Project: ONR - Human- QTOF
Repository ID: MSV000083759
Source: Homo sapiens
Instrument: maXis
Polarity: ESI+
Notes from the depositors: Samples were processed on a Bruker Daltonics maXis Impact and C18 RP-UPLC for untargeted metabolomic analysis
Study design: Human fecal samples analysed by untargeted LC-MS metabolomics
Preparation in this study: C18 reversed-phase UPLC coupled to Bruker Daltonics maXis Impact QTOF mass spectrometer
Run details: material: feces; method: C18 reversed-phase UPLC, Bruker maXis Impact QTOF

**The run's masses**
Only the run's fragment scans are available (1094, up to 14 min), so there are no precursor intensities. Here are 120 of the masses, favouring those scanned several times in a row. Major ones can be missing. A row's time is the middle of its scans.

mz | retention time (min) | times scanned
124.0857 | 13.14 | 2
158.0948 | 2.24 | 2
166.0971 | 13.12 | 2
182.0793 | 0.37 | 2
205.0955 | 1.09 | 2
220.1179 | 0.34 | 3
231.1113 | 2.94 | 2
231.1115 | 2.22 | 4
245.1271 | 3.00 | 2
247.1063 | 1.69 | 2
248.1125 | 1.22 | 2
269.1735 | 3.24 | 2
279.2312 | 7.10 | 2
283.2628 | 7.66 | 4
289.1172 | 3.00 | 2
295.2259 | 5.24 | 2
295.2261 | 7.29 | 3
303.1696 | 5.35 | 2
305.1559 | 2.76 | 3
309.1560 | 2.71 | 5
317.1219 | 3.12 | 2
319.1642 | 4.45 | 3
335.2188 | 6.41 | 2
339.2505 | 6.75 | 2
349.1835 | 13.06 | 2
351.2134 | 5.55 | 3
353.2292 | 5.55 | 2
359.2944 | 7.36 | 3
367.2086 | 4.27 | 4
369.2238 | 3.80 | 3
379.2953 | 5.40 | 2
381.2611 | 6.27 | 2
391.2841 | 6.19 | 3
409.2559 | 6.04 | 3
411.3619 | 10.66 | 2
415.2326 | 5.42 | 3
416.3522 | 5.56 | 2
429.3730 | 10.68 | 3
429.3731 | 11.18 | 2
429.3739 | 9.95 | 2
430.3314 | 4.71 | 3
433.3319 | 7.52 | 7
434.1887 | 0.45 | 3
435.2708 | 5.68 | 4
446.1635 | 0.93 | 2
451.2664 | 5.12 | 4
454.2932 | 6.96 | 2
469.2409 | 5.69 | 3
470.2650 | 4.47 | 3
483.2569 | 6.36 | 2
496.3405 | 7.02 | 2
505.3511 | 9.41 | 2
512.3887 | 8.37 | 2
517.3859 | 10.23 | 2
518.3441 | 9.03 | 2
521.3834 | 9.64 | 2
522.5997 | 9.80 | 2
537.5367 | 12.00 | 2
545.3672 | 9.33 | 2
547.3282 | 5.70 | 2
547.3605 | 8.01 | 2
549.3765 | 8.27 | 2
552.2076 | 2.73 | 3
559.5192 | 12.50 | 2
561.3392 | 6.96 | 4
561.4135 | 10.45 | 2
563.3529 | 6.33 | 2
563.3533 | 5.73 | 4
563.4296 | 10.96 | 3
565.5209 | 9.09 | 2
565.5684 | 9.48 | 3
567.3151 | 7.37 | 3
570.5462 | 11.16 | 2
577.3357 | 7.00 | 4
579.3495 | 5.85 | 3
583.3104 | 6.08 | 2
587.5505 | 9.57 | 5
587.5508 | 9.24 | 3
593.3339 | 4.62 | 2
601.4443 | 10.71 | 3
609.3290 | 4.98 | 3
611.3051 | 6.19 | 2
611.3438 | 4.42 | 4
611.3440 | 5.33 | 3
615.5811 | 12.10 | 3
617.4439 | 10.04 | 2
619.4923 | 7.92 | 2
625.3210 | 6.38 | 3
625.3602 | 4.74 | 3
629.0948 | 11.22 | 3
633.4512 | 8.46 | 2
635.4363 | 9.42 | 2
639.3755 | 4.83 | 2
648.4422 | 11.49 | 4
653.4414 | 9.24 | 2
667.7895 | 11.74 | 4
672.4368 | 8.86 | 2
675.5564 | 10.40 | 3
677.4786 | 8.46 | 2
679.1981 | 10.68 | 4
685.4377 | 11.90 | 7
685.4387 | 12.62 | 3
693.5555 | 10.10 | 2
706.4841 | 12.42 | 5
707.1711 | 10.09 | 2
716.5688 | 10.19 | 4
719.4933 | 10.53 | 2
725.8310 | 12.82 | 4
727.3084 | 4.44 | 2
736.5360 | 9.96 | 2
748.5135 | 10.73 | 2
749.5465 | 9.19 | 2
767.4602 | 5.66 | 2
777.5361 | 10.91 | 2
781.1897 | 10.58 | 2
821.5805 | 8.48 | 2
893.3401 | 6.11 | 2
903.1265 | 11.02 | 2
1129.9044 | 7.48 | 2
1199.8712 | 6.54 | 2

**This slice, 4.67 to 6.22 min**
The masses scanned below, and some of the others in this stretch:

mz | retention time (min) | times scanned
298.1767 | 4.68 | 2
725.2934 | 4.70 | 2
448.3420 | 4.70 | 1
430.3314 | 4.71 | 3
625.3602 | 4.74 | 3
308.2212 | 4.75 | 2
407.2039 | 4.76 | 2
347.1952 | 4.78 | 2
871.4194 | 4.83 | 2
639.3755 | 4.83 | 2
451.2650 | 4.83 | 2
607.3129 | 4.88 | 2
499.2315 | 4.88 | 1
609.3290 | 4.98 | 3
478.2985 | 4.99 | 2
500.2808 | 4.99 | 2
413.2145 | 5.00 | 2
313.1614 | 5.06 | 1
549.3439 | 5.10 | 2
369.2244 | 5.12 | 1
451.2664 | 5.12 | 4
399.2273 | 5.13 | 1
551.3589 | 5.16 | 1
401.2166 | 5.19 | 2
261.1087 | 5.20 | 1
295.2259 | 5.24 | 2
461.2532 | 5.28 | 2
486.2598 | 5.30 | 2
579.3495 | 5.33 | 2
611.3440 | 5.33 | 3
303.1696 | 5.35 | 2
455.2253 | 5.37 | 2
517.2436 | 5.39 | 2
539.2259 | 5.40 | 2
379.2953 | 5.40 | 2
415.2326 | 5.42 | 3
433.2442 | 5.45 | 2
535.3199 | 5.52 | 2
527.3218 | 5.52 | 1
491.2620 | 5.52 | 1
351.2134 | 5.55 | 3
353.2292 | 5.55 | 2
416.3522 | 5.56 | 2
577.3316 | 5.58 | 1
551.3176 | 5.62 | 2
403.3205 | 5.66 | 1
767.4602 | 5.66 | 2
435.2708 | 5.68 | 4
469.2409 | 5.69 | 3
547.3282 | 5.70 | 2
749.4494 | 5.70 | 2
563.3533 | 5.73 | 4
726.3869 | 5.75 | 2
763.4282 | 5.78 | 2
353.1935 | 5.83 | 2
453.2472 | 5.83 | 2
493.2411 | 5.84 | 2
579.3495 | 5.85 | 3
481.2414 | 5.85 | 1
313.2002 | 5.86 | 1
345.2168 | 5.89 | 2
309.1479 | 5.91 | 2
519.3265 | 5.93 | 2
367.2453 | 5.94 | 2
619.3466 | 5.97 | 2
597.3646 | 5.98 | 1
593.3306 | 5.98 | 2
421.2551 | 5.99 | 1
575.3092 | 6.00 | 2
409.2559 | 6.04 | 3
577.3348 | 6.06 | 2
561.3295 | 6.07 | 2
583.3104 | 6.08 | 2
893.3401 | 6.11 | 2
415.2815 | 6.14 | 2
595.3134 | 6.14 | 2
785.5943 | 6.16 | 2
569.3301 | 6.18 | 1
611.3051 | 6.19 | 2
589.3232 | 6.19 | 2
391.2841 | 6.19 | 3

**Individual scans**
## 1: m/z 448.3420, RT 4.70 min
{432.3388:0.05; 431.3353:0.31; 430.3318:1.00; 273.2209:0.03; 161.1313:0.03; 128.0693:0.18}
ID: Composition C27H46NO4+; not identified further.

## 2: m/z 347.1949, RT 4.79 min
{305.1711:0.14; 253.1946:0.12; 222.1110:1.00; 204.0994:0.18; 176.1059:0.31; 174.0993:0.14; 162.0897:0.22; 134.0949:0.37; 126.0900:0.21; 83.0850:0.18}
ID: By mass alone: 83.0850 C6H11+. Tentative formulas, best first: C19H27N2O4+ 0.10. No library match.

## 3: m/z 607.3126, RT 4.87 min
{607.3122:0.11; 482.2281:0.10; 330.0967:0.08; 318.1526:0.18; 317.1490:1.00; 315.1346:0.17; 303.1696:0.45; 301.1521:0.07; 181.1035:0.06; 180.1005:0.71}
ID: C33H43N4O7+; most likely C33H42N4O7 as [M+H]+. No structure assigned.
Peak assignments:
  m/z 180.1005 C10H14NO2+
  m/z 301.1521 C17H21N2O3+
  m/z 315.1346 C22H19O2+
  m/z 607.3122 C33H43N4O7+ (precursor)

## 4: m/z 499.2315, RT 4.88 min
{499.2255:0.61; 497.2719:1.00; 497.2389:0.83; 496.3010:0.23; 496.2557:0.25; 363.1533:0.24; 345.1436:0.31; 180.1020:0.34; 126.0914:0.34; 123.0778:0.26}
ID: Composition C26H36NaO8+; not identified further. Another ion of the same compound would help confirm this.

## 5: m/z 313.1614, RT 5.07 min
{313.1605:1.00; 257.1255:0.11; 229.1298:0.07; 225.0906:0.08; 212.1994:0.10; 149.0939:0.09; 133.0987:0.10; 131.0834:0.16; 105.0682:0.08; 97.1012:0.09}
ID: Precursor loses C6H12O6 to 133.0987. By mass alone: 97.1012 C7H13+. No confident formula. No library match.

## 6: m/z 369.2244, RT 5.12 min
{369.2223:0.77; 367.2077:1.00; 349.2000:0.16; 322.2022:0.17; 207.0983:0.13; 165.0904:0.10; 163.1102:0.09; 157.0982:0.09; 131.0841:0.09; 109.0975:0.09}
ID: Best ion formula, uncertain: C18H34NaO6+. Another ion of the same compound would help confirm this.

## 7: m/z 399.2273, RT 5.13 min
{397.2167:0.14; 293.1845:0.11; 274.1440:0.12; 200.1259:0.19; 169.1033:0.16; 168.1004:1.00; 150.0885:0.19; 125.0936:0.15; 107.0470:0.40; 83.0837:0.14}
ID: By mass alone: 83.0837 C6H11+. No confident formula. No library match.

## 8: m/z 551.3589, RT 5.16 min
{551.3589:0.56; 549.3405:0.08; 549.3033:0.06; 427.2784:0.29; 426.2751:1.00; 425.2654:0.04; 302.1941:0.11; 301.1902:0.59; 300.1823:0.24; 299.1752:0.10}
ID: Best ion formula, uncertain: C32H47N4O4+.
Peak assignments:
  m/z 425.2654 C27H37O4+ (C5H10N4 lost)
  m/z 551.3589 C32H47N4O4+ (precursor)

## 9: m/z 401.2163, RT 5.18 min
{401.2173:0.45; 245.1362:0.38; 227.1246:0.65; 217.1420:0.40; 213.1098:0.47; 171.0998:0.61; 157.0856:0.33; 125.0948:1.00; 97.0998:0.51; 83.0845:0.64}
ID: Best ion formula, uncertain: C20H33O8+.
Peak assignments:
  m/z 83.0845 C6H11+
  m/z 97.0998 C7H13+
  m/z 125.0948 C8H13O+
  m/z 157.0856 C8H13O3+
  m/z 171.0998 C9H15O3+
  m/z 213.1098 C11H17O4+ (C9H16O4 lost)
  m/z 217.1420 C11H21O4+ (C9H12O4 lost)
  m/z 227.1246 C12H19O4+ (C8H14O4 lost)
  m/z 245.1362 C12H21O5+ (C8H12O3 lost)
  m/z 401.2173 C20H33O8+ (precursor)

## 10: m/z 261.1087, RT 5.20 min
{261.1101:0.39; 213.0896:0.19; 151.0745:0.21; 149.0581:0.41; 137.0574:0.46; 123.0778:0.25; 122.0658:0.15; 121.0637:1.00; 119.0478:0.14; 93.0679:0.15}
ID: Best ion formula, uncertain: C13H18NaO4+. This scan alone may not settle the call.
Peak assignments:
  m/z 119.0478 C8H7O+ (C5H11NaO3 lost)
  m/z 121.0637 C8H9O+ (C5H9NaO3 lost)
  m/z 149.0581 C9H9O2+ (C4H9NaO2 lost)
  m/z 151.0745 C9H11O2+ (C4H7NaO2 lost)
  m/z 261.1101 C13H18NaO4+ (precursor)

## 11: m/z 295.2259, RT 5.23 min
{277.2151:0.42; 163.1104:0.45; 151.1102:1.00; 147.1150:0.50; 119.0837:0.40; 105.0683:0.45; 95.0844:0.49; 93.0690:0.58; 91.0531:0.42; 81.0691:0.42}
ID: A weak lead: FA 18:3;O, C18H30O3, [M+H]+.
Peak assignments:
  m/z 81.0691 C6H9+
  m/z 91.0531 C7H7+
  m/z 93.0690 C7H9+
  m/z 95.0844 C7H11+
  m/z 105.0683 C8H9+ (C10H22O3 lost)
  m/z 119.0837 C9H11+ (C9H20O3 lost)
  m/z 147.1150 C11H15+ (C7H16O3 lost)
  m/z 151.1102 C10H15O+ (C8H16O2 lost)
  m/z 163.1104 C11H15O+ (C7H16O2 lost)
  m/z 277.2151 C18H29O2+ (H2O lost)

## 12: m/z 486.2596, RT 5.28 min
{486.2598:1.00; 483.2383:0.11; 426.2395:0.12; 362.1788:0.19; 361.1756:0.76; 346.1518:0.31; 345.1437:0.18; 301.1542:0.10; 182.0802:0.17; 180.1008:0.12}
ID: C26H36N3O6+; most likely C26H35N3O6 as [M+H]+. No structure assigned.
Peak assignments:
  m/z 180.1008 C10H14NO2+
  m/z 182.0802 C9H12NO3+
  m/z 301.1542 C17H21N2O3+ (C9H15NO3 lost)
  m/z 486.2598 C26H36N3O6+ (precursor)

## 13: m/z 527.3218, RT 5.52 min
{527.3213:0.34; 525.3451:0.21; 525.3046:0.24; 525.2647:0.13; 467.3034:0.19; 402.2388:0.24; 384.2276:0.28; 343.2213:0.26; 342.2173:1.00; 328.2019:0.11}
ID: Best ion formula, uncertain: C29H43N4O5+.
Peak assignments:
  m/z 328.2019 C19H26N3O2+ (C10H17NO3 lost)
  m/z 342.2173 C20H28N3O2+ (C9H15NO3 lost)
  m/z 527.3213 C29H43N4O5+ (precursor)

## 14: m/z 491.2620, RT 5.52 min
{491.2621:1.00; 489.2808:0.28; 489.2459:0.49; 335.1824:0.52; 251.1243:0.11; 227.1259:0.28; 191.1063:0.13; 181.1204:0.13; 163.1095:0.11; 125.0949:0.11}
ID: Tentative formulas, best first: C26H34F3N4O2+ 0.10. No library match.

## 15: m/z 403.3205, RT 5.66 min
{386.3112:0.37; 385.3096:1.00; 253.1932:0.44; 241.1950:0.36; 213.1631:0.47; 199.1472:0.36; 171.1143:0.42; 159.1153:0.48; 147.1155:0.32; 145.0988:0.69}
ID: C26H43O3+; most likely C26H46O5 as [M+H-2H2O]+. No structure assigned.
Peak assignments:
  m/z 145.0988 C11H13+
  m/z 147.1155 C11H15+
  m/z 159.1153 C12H15+
  m/z 171.1143 C13H15+
  m/z 199.1472 C15H19+
  m/z 213.1631 C16H21+ (C10H22O3 lost)
  m/z 241.1950 C18H25+ (C8H18O3 lost)
  m/z 385.3096 C26H41O2+ (H2O lost)
Candidates for C26H46O5 [M+H-2H2O]+, with the chance of each:
  CC(CCC(O)CCO)C1CCC2C3C(O)CC4CC(O)CCC4(C)C3CC(O)C12C: 0.07
  CC(O)C(O)CCC(C)C1CCC2C3C(O)CC4CC(O)CCC4(C)C3CC(O)C12C: 0.05
  CC(CC(O)CCCO)C1CCC2C3C(O)CC4CC(O)CCC4(C)C3CC(O)C12C: 0.04
  something else: 0.84

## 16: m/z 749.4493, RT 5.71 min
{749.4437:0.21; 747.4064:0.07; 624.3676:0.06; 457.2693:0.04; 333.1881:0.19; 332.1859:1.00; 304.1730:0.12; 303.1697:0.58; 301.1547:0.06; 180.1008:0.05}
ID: Tentative formulas, best first: C40H66N2O9P+ 0.13. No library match.

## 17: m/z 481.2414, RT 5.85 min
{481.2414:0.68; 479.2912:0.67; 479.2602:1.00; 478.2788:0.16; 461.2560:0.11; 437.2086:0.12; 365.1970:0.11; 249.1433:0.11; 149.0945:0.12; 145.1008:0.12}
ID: By mass alone: 145.1008 C11H13+. No confident formula. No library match.

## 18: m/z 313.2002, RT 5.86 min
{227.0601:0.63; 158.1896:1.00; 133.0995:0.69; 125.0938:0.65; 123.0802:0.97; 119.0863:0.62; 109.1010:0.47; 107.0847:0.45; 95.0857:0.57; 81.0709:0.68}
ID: Best ion formula, uncertain: C17H29O5+.

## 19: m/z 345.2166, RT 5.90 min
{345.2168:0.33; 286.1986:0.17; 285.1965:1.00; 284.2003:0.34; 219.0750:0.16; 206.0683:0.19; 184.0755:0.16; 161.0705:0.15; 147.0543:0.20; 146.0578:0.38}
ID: C20H29N2O3+; most likely C20H28N2O3 as [M+H]+. No structure assigned.
Peak assignments:
  m/z 146.0578 C9H8NO+ (C11H21NO2 lost)
  m/z 147.0543 C8H7N2O+ (C12H22O2 lost)
  m/z 161.0705 C9H9N2O+ (C11H20O2 lost)
  m/z 184.0755 C12H10NO+ (C8H19NO2 lost)
  m/z 219.0750 C11H11N2O3+ (C9H18 lost)
  m/z 284.2003 C19H26NO+ (CH3NO2 lost)
  m/z 345.2168 C20H29N2O3+ (precursor)

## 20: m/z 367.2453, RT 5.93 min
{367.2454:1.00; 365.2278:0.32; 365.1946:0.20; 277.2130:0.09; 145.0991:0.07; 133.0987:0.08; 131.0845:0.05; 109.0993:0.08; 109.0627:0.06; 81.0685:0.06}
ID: Best ion formula, uncertain: C21H35O5+. This scan alone may not settle the call.

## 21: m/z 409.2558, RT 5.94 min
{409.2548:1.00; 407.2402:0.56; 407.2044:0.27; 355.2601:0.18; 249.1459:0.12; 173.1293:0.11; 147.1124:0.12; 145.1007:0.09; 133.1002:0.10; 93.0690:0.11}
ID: Best ion formula, uncertain: C21H38NaO6+. This scan alone may not settle the call.
Peak assignments:
  m/z 93.0690 C7H9+
  m/z 133.1002 C10H13+
  m/z 145.1007 C11H13+
  m/z 249.1459 C13H22NaO3+ (C8H16O3 lost)
  m/z 409.2548 C21H38NaO6+ (precursor)

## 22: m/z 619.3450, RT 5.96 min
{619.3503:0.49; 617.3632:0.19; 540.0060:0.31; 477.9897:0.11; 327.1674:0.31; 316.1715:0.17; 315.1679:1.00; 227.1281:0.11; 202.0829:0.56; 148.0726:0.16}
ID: [M+Na]+ of C33H48N4O6; best candidate, uncertain: Stercobilinogen, CCC1C(=O)NC(Cc2[nH]c(Cc3[nH]c(CC4NC(=O)C(C)C4CC)c(C)c3CCC(=O)O)c(CCC(=O)O)c2C)C1C.
Peak assignments:
  m/z 148.0726 C7H11NNaO+
  m/z 227.1281 C13H15N4+
Candidates for C33H48N4O6 [M+Na]+, with the chance of each:
  Stercobilinogen, CCC1C(=O)NC(Cc2[nH]c(Cc3[nH]c(CC4NC(=O)C(C)C4CC)c(C)c3CCC(=O)O)c(CCC(=O)O)c2C)C1C: 0.70
  something else: 0.30

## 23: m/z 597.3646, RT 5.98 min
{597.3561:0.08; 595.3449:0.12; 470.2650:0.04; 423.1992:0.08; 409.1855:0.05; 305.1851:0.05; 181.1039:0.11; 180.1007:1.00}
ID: Comes out with scan 22, and the two masses fit one molecule, C33H48N4O6, as [M+Na]+ there and [M+H]+ here. [M+H]+ of C33H48N4O6; best candidate, uncertain: Stercobilinogen, CCC1C(=O)NC(Cc2[nH]c(Cc3[nH]c(CC4NC(=O)C(C)C4CC)c(C)c3CCC(=O)O)c(CCC(=O)O)c2C)C1C. This scan alone may not settle the call.
Peak assignments:
  m/z 180.1007 C10H14NO2+
  m/z 409.1855 C22H25N4O4+ (C11H24O2 lost)
  m/z 423.1992 C23H27N4O4+ (C10H22O2 lost)
  m/z 597.3561 C33H49N4O6+ (precursor)
Candidates for C33H48N4O6 [M+H]+, with the chance of each:
  Stercobilinogen, CCC1C(=O)NC(Cc2[nH]c(Cc3[nH]c(CC4NC(=O)C(C)C4CC)c(C)c3CCC(=O)O)c(CCC(=O)O)c2C)C1C: 0.68
  something else: 0.32

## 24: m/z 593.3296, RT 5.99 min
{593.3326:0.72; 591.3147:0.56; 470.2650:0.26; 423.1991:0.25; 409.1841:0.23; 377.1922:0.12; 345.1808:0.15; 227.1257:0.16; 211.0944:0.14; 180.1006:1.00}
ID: C33H45N4O6+; most likely C33H44N4O6 as [M+H]+. No structure assigned. Likely class: Tetrapyrroles and derivatives.
Peak assignments:
  m/z 180.1006 C10H14NO2+
  m/z 409.1841 C22H25N4O4+ (C11H20O2 lost)
  m/z 423.1991 C23H27N4O4+ (C10H18O2 lost)
  m/z 593.3326 C33H45N4O6+ (precursor)
Candidates for C33H44N4O6 [M+H]+, with the chance of each:
  Urobilinogen, CCC1=C(C)C(Cc2[nH]c(Cc3[nH]c(CC4NC(=O)C(C)=C4CC)c(C)c3CCC(=O)O)c(CCC(=O)O)c2C)NC1=O: 0.47
  something else: 0.53

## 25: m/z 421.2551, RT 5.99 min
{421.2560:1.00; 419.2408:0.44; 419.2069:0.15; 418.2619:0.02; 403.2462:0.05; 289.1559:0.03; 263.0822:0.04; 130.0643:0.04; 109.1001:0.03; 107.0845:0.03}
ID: Composition C22H38NaO6+; not identified further. This scan alone may not settle the call.

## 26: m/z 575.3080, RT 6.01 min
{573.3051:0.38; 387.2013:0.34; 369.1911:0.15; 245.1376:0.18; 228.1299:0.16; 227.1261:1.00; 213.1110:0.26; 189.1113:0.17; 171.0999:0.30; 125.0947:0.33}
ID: Best ion formula, uncertain: C28H47O12+.
Peak assignments:
  m/z 125.0947 C8H13O+
  m/z 171.0999 C9H15O3+
  m/z 189.1113 C9H17O4+
  m/z 213.1110 C11H17O4+
  m/z 227.1261 C12H19O4+
  m/z 245.1376 C12H21O5+
  m/z 387.2013 C19H31O8+ (C9H16O4 lost)

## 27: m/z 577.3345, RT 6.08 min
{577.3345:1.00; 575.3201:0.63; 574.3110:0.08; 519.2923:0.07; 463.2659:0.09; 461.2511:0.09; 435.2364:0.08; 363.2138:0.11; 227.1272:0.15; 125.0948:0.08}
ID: Tentative formulas, best first: C32H49O9+ 0.21. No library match.

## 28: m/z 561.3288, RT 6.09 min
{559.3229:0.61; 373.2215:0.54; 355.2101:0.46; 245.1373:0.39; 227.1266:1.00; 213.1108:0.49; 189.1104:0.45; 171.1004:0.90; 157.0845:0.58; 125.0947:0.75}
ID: Best ion formula, uncertain: C28H49O11+.
Peak assignments:
  m/z 125.0947 C8H13O+
  m/z 157.0845 C8H13O3+
  m/z 171.1004 C9H15O3+
  m/z 189.1104 C9H17O4+
  m/z 213.1108 C11H17O4+
  m/z 227.1266 C12H19O4+
  m/z 245.1373 C12H21O5+
  m/z 355.2101 C19H31O6+
  m/z 373.2215 C19H33O7+ (C9H16O4 lost)

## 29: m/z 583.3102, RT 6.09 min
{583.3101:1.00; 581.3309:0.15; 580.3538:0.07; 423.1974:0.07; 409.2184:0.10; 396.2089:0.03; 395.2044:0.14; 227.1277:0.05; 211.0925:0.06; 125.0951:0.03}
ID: No confident formula. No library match.

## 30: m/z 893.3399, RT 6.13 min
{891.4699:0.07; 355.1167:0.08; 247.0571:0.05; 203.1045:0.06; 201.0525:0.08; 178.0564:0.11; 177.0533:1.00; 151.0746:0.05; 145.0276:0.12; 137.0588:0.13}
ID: C50H53O15+; most likely C50H52O15 as [M+H]+. No structure assigned.
Peak assignments:
  m/z 137.0588 C8H9O2+
  m/z 145.0276 C9H5O2+
  m/z 151.0746 C9H11O2+
  m/z 177.0533 C10H9O3+
  m/z 201.0525 C12H9O3+
  m/z 203.1045 C13H15O2+
  m/z 247.0571 C13H11O5+
  m/z 355.1167 C20H19O6+

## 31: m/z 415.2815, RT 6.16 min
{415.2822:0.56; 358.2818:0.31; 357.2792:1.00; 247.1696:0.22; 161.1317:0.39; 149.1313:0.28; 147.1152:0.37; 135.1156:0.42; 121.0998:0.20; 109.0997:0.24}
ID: Composition C24H40NaO4+; not identified further. Likely class: Steroids and steroid derivatives.
Peak assignments:
  m/z 109.0997 C8H13+
  m/z 121.0998 C9H13+
  m/z 135.1156 C10H15+
  m/z 147.1152 C11H15+
  m/z 149.1313 C11H17+
  m/z 161.1317 C12H17+

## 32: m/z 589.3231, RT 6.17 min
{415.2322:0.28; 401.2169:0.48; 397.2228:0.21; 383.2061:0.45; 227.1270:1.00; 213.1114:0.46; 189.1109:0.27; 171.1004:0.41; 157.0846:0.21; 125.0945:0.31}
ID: Best ion formula, uncertain: C29H49O12+.
Peak assignments:
  m/z 125.0945 C8H13O+
  m/z 157.0846 C8H13O3+
  m/z 171.1004 C9H15O3+
  m/z 189.1109 C9H17O4+
  m/z 213.1114 C11H17O4+
  m/z 227.1270 C12H19O4+
  m/z 383.2061 C20H31O7+
  m/z 401.2169 C20H33O8+ (C9H16O4 lost)
  m/z 415.2322 C21H35O8+ (C8H14O4 lost)

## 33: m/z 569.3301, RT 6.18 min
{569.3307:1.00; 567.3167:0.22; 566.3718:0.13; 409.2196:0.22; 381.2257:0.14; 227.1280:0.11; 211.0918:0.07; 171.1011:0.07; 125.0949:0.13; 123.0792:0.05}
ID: No confident formula. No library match.

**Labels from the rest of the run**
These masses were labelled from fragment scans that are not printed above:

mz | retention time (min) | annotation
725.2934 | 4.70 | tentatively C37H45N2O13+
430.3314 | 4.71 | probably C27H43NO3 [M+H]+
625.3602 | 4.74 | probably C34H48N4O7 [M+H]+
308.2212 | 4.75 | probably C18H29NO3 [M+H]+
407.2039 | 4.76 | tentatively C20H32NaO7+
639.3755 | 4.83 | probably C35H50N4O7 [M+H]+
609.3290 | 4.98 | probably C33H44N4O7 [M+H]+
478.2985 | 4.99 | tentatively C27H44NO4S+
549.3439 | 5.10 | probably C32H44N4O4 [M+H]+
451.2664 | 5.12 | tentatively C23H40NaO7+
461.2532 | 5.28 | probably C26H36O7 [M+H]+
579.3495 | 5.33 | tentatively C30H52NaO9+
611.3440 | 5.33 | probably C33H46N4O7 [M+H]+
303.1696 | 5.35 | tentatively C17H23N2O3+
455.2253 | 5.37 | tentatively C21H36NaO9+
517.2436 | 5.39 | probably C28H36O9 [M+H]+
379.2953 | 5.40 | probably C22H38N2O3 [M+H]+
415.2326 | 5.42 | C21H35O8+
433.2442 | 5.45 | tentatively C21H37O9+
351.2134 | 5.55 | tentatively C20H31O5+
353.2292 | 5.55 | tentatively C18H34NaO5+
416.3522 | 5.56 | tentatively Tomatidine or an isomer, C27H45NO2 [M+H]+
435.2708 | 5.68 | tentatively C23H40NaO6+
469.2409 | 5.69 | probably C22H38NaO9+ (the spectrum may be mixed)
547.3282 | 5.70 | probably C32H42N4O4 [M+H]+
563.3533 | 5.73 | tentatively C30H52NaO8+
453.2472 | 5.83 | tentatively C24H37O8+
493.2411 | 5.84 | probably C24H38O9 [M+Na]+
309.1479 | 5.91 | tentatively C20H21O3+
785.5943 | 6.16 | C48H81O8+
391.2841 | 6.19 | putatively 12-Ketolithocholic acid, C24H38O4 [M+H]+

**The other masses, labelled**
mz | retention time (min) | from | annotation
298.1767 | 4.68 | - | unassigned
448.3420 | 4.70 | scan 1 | probably C27H46NO4+
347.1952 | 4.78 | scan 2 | unassigned
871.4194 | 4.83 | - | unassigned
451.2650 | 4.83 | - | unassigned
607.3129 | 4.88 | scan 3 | probably C33H42N4O7 [M+H]+
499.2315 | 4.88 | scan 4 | probably C26H36NaO8+
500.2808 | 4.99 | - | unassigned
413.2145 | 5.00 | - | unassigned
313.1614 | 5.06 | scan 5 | unassigned
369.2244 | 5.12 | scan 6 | tentatively C18H34NaO6+
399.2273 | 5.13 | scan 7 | unassigned
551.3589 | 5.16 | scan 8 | tentatively C32H47N4O4+
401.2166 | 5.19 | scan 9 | tentatively C20H33O8+
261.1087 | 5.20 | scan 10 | tentatively C13H18NaO4+
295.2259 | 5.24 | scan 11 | tentatively FA 18:3;O, C18H30O3 [M+H]+
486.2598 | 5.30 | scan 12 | probably C26H35N3O6 [M+H]+
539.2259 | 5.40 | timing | probably [M+Na]+ of the molecule that gives 517.2436 (C28H36O9)
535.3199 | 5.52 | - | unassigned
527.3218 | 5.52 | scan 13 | tentatively C29H43N4O5+
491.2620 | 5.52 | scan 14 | unassigned
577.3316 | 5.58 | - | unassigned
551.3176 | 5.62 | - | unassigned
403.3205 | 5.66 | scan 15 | probably C26H46O5 [M+H-2H2O]+
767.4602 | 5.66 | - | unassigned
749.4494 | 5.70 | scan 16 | unassigned
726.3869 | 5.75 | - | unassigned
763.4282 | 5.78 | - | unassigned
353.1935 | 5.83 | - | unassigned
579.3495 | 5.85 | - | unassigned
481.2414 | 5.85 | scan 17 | unassigned
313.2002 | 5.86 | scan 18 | tentatively C17H29O5+
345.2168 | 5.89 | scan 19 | probably C20H28N2O3 [M+H]+
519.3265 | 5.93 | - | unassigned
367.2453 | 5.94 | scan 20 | tentatively C21H35O5+
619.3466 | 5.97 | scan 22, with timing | probably [M+Na]+ of the molecule that gives 597.3646 (tentatively Stercobilinogen)
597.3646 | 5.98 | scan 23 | tentatively Stercobilinogen, C33H48N4O6 [M+H]+
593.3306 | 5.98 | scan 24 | probably C33H44N4O6 [M+H]+
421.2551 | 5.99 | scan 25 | probably C22H38NaO6+
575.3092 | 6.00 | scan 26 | tentatively C28H47O12+
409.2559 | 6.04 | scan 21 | tentatively C21H38NaO6+
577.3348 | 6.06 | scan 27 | unassigned
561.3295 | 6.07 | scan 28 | tentatively C28H49O11+
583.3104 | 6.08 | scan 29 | unassigned
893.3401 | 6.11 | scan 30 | probably C50H52O15 [M+H]+
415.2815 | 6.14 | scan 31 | C24H40NaO4+
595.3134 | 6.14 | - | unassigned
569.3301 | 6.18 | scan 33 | unassigned
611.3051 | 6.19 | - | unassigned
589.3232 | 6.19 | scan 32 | tentatively C29H49O12+

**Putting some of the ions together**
- At 5.39 min, 2 masses probably come from one molecule, C28H36O9: 517.2436 [M+H]+ and 539.2259 [M+Na]+.
- At 5.98 min, 2 masses probably come from one molecule, tentatively Stercobilinogen (C33H48N4O6): 597.3646 [M+H]+ and 619.3466 [M+Na]+.